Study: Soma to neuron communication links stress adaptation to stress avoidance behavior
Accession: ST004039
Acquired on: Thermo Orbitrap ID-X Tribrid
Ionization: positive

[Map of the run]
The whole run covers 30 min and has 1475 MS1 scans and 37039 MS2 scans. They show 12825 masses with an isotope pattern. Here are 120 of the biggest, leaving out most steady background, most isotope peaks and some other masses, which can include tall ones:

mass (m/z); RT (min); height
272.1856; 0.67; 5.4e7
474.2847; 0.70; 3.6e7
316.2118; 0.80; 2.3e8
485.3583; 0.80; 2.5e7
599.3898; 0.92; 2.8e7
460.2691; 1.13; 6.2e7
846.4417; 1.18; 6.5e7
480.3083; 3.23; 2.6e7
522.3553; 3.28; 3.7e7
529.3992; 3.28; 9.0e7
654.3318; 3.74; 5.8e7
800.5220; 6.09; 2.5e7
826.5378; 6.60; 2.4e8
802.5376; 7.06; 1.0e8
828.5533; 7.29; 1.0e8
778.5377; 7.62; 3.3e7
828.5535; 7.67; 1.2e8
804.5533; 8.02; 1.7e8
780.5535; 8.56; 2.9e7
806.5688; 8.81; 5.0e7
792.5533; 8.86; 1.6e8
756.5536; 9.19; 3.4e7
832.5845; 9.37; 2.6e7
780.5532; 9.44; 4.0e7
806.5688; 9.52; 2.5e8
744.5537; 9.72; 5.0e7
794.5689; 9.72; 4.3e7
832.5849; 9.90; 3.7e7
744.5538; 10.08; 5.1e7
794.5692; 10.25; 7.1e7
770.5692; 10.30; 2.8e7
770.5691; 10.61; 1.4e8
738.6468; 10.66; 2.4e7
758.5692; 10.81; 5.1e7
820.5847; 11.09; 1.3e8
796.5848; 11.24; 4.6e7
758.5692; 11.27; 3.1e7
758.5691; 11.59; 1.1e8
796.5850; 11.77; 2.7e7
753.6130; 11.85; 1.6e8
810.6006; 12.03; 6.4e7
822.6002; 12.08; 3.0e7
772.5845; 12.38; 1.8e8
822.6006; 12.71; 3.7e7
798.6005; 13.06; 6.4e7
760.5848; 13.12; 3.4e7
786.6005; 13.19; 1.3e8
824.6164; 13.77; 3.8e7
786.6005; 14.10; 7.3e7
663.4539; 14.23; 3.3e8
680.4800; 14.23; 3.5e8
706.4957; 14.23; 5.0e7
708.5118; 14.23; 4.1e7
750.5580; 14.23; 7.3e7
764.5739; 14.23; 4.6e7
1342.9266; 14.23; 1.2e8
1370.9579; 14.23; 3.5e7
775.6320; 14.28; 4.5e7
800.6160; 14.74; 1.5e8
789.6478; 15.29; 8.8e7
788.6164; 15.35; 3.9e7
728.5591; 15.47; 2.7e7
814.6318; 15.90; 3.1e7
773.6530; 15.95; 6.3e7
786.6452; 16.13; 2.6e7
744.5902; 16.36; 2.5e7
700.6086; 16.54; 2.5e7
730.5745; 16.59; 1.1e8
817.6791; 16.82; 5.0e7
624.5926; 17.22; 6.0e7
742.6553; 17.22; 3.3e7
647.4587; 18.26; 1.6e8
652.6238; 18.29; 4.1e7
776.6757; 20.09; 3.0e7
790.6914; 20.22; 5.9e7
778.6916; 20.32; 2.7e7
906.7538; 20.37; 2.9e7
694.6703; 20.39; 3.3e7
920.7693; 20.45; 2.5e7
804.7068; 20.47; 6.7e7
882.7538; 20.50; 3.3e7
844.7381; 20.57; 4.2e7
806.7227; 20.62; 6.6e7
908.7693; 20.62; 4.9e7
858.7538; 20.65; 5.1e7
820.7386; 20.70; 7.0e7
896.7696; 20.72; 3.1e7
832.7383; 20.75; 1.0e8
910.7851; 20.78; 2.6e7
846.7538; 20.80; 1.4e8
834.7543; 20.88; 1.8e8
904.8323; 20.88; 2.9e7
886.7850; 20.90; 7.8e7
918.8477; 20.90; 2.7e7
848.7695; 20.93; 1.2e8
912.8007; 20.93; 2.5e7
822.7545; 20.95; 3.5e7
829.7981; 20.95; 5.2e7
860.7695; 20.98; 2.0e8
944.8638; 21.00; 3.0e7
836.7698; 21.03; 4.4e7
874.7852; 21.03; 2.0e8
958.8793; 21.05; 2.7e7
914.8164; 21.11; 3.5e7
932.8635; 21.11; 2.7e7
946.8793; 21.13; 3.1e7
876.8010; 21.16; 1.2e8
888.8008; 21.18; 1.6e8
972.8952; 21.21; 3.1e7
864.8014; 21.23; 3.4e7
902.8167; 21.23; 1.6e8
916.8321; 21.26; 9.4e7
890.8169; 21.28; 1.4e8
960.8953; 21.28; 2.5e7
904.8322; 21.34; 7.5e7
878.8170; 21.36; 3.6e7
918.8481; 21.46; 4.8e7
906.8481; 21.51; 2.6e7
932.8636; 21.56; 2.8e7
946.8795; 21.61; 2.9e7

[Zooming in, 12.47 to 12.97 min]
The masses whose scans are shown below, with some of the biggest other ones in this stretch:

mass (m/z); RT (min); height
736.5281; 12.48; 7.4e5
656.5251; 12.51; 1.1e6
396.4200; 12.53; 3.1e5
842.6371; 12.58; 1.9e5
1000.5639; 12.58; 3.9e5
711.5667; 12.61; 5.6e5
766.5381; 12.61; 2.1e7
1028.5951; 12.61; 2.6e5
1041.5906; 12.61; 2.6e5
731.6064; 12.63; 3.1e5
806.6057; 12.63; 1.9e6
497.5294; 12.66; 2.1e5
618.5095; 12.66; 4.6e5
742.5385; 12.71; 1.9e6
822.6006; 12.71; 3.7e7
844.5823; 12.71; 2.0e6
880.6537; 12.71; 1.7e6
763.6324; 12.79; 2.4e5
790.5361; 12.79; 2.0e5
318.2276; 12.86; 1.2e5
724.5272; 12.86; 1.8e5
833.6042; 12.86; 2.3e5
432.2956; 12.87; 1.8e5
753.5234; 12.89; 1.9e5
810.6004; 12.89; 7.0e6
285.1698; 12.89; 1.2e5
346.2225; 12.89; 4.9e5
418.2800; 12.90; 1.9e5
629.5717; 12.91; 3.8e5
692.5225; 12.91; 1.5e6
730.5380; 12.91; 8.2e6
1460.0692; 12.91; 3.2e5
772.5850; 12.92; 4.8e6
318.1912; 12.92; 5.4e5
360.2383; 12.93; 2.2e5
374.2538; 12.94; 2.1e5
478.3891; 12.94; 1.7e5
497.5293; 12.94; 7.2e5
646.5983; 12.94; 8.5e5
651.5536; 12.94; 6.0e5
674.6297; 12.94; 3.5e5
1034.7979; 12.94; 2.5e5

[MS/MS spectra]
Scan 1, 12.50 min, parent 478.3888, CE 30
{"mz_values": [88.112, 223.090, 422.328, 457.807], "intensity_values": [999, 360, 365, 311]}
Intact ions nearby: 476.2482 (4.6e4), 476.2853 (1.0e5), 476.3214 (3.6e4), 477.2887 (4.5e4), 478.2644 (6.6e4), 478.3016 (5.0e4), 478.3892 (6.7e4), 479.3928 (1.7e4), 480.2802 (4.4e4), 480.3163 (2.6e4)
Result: Ion formula C29H52NO4+; adduct and structure open. The spectrum may be mixed.

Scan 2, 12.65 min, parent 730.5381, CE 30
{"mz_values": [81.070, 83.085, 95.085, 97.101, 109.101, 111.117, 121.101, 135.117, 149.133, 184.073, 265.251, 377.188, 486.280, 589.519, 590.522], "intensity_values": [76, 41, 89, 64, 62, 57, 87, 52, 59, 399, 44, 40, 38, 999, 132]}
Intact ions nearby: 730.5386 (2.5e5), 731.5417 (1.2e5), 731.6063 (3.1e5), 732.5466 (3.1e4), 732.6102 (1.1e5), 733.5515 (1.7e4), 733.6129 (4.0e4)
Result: Ion formula C40H77NO8P+; adduct and structure open. Class: Glycerophospholipids.
Peak formulas, by exact mass: 589.519 C38H69O4+; 265.251 C18H33O+; 184.073 C5H15NO4P+; 149.133 C11H17+; 135.117 C10H15+; 121.101 C9H13+; 111.117 C8H15+; 109.101 C8H13+; 97.101 C7H13+; 95.085 C7H11+; 83.085 C6H11+; 81.070 C6H9+

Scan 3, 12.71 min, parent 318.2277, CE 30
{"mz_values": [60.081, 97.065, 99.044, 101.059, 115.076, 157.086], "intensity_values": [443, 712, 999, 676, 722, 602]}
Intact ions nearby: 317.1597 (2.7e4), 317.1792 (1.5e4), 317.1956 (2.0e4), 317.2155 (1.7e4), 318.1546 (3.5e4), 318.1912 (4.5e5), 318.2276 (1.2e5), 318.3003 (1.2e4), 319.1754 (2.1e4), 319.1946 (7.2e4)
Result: Tentative composition C16H32NO5+. The spectrum may be mixed.
Peak formulas, by exact mass: 157.086 C8H13O3+; 115.076 C6H11O2+; 101.059 C5H9O2+; 99.044 C5H7O2+; 97.065 C6H9O+; 60.081 C3H10N+

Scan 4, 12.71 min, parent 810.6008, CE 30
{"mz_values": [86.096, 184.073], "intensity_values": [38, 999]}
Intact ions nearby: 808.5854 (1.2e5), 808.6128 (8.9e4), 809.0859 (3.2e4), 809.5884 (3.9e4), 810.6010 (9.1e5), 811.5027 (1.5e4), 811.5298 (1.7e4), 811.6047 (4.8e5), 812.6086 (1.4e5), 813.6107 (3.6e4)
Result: [M+H]+ of PC 38:4, C46H84NO8P.
Peak formulas, by exact mass: 184.073 C5H15NO4P+

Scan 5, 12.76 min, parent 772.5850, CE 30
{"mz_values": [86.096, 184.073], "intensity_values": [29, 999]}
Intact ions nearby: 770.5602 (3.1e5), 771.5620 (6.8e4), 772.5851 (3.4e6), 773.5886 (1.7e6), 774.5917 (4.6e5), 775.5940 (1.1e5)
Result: Ion C43H83NO8P+, likely [M+H]+ of C43H82NO8P; structure open. Class: Glycerophospholipids.
Peak formulas, by exact mass: 184.073 C5H15NO4P+

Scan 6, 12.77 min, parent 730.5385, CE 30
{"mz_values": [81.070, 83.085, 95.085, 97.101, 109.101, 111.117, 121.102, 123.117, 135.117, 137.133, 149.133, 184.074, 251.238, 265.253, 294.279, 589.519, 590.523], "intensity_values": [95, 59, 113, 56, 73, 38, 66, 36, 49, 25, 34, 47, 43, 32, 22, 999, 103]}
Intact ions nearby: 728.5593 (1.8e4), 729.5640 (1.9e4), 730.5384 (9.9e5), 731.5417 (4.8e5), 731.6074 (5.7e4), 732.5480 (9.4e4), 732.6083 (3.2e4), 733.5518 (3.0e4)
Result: Fragments are those of a phosphatidylethanolamine. Mass fits PE 35:2, C40H76NO8P, as [M+H]+.
Peak formulas, by exact mass: 589.519 C38H69O4+; 135.117 C10H15+; 121.102 C9H13+; 109.101 C8H13+; 97.101 C7H13+; 95.085 C7H11+; 83.085 C6H11+; 81.070 C6H9+

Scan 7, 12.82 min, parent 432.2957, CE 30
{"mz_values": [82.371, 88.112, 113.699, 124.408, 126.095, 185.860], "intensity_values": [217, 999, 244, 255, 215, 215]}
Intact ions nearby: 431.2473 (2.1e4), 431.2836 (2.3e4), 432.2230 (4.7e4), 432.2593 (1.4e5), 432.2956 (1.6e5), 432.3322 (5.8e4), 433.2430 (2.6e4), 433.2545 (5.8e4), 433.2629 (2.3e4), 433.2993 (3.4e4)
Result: Tentative composition C22H42NO7+. This scan alone may not settle the call. Some main peaks are unassigned, so the spectrum may be mixed. The spectrum may be mixed.

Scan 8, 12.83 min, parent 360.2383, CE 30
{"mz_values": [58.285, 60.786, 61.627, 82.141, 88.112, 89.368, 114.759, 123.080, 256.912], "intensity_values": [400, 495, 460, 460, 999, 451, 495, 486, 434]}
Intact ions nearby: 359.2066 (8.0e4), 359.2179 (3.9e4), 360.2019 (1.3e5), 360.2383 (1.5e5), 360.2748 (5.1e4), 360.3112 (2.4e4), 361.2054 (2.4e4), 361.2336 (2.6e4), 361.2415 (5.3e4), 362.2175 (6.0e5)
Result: Tentative composition C18H34NO6+. Another ion of the same compound would help confirm this. Some main peaks are unassigned, so the spectrum may be mixed. The spectrum may be mixed.

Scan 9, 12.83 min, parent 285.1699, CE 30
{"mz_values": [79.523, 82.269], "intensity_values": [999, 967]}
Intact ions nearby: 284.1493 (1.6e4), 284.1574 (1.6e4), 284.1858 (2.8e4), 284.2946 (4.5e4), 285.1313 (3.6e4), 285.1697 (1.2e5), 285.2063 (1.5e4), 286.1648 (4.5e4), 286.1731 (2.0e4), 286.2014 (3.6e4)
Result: Tentative composition C15H25O5+. Another ion of the same compound would help confirm this. Some main peaks are unassigned, so the spectrum may be mixed.

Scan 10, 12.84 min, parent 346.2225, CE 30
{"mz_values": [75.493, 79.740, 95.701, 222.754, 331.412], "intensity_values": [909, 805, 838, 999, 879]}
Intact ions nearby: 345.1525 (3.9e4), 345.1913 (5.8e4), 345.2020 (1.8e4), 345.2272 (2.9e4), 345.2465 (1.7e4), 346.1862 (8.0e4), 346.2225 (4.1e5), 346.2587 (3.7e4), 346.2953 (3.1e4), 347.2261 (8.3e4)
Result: Tentative composition C17H32NO6+. This scan alone may not settle the call. Some main peaks are unassigned, so the spectrum may be mixed.

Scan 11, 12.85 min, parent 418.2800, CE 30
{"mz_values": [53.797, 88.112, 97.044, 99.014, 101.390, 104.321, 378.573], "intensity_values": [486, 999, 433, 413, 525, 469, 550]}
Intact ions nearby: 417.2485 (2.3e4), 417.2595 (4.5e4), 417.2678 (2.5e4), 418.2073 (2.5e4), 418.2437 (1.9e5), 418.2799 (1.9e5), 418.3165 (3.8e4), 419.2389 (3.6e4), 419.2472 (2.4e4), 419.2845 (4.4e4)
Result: Tentative composition C21H40NO7+. Another ion of the same compound would help confirm this. Some main peaks are unassigned, so the spectrum may be mixed. The spectrum may be mixed.

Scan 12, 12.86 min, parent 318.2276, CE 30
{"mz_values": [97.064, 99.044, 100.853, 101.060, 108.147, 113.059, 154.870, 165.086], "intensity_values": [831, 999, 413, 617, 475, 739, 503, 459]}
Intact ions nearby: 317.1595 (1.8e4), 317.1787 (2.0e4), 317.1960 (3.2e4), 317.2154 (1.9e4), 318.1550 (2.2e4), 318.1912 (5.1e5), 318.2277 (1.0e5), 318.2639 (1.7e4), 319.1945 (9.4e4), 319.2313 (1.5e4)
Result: Tentative composition C16H32NO5+. This scan alone may not settle the call. The spectrum may be mixed.
Peak formulas, by exact mass: 113.059 C6H9O2+; 101.060 C5H9O2+; 99.044 C5H7O2+; 97.064 C6H9O+

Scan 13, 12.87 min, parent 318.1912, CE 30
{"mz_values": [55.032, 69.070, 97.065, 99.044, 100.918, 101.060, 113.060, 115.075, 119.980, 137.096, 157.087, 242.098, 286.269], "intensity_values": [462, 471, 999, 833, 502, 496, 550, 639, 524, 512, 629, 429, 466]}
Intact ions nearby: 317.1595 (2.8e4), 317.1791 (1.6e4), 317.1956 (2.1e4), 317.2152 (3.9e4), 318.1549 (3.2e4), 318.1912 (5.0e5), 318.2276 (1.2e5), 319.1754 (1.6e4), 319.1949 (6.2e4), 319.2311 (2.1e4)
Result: Ion C15H28NO6+, likely [M+NH4]+ of C15H24O6; structure open. This scan alone may not settle the call.
Peak formulas, by exact mass: 157.087 C8H13O3+; 137.096 C9H13O+; 115.075 C6H11O2+; 113.060 C6H9O2+; 101.060 C5H9O2+; 99.044 C5H7O2+; 97.065 C6H9O+; 69.070 C5H9+

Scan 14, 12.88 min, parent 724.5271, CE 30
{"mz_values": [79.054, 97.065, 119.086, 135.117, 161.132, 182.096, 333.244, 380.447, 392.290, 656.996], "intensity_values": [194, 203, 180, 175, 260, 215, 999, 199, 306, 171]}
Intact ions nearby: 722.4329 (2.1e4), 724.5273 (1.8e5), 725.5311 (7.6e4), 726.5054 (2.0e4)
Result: Ion formula C41H75NO7P+; adduct and structure open. Class: Glycerophospholipids.
Peak formulas, by exact mass: 333.244 C24H31N+•; 182.096 C13H12N+; 161.132 C12H17+; 135.117 C10H15+; 119.086 C9H11+; 97.065 C6H9O+; 79.054 C6H7+

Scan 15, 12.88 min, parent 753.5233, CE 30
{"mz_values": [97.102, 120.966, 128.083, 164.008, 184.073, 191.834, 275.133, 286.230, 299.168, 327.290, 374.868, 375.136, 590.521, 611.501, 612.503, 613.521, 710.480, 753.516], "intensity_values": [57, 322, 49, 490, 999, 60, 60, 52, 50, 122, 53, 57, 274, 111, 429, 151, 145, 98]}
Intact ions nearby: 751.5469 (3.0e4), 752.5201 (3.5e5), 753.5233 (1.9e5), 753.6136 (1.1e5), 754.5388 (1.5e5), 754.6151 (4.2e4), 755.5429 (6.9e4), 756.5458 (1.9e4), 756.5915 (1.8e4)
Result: Tentative composition C40H76NNaO8P+. Class: Glycerophospholipids. What was isolated is the M+1 isotope of that ion.

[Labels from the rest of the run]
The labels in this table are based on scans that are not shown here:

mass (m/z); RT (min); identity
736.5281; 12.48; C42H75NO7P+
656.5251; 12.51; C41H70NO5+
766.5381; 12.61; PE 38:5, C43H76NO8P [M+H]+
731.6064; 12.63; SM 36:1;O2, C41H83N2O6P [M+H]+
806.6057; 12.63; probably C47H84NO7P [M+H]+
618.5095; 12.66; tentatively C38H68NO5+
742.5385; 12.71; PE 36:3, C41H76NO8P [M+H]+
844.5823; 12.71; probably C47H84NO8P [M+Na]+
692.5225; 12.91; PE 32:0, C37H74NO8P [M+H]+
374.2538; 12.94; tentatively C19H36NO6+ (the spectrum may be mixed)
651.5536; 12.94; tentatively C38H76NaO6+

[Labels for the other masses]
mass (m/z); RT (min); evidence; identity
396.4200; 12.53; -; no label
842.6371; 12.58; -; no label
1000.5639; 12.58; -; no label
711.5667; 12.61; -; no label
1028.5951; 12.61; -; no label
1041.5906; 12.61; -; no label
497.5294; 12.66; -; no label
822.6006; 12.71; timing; probably [M+H]+ of the molecule that gives 844.5823 (C47H84NO8P)
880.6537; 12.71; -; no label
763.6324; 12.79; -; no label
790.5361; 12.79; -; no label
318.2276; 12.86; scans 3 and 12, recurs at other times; tentatively C16H32NO5+ (the spectrum may be mixed) (perhaps background, or a peak's tail)
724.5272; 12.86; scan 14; C41H75NO7P+
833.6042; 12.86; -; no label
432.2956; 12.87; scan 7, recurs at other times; tentatively C22H42NO7+ (the spectrum may be mixed) (perhaps background, or a peak's tail)
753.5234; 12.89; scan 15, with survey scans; probably an isotope peak of 752.5201
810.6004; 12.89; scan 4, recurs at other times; PC 38:4, C46H84NO8P [M+H]+ (perhaps background, or a peak's tail)
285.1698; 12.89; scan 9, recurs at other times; tentatively C15H25O5+ (the spectrum may be mixed) (perhaps background, or a peak's tail)
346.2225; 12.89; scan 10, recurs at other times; tentatively C17H32NO6+ (the spectrum may be mixed) (perhaps background, or a peak's tail)
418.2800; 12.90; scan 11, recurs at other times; tentatively C21H40NO7+ (the spectrum may be mixed) (perhaps background, or a peak's tail)
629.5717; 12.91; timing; probably [M+H]+ of the molecule that gives 651.5536 (tentatively C38H76O6)
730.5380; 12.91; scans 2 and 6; PE 35:2, C40H76NO8P [M+H]+
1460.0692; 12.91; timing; probably [2M+H]+ of the molecule that gives 730.5380 (PE 35:2)
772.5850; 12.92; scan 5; probably C43H82NO8P [M+H]+
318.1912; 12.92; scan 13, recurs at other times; probably C15H24O6 [M+NH4]+ (perhaps background, or a peak's tail)
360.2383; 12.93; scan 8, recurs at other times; tentatively C18H34NO6+ (the spectrum may be mixed) (perhaps background, or a peak's tail)
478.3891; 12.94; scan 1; probably C29H52NO4+ (the spectrum may be mixed)
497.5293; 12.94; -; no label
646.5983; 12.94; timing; probably [M+NH4]+ of the molecule that gives 651.5536 (tentatively C38H76O6)
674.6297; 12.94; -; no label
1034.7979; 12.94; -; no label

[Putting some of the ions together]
- At 12.71 min, 2 masses probably come from one molecule, C47H84NO8P: 844.5823 [M+Na]+ and 822.6006 [M+H]+.
- At 12.91 min, 2 masses probably come from one molecule, PE 35:2 (C40H76NO8P): 730.5380 [M+H]+ and 1460.0692 [2M+H]+.
- At 12.94 min, 3 masses probably come from one molecule, C38H76O6: 651.5536 [M+Na]+, 629.5717 [M+H]+ and 646.5983 [M+NH4]+.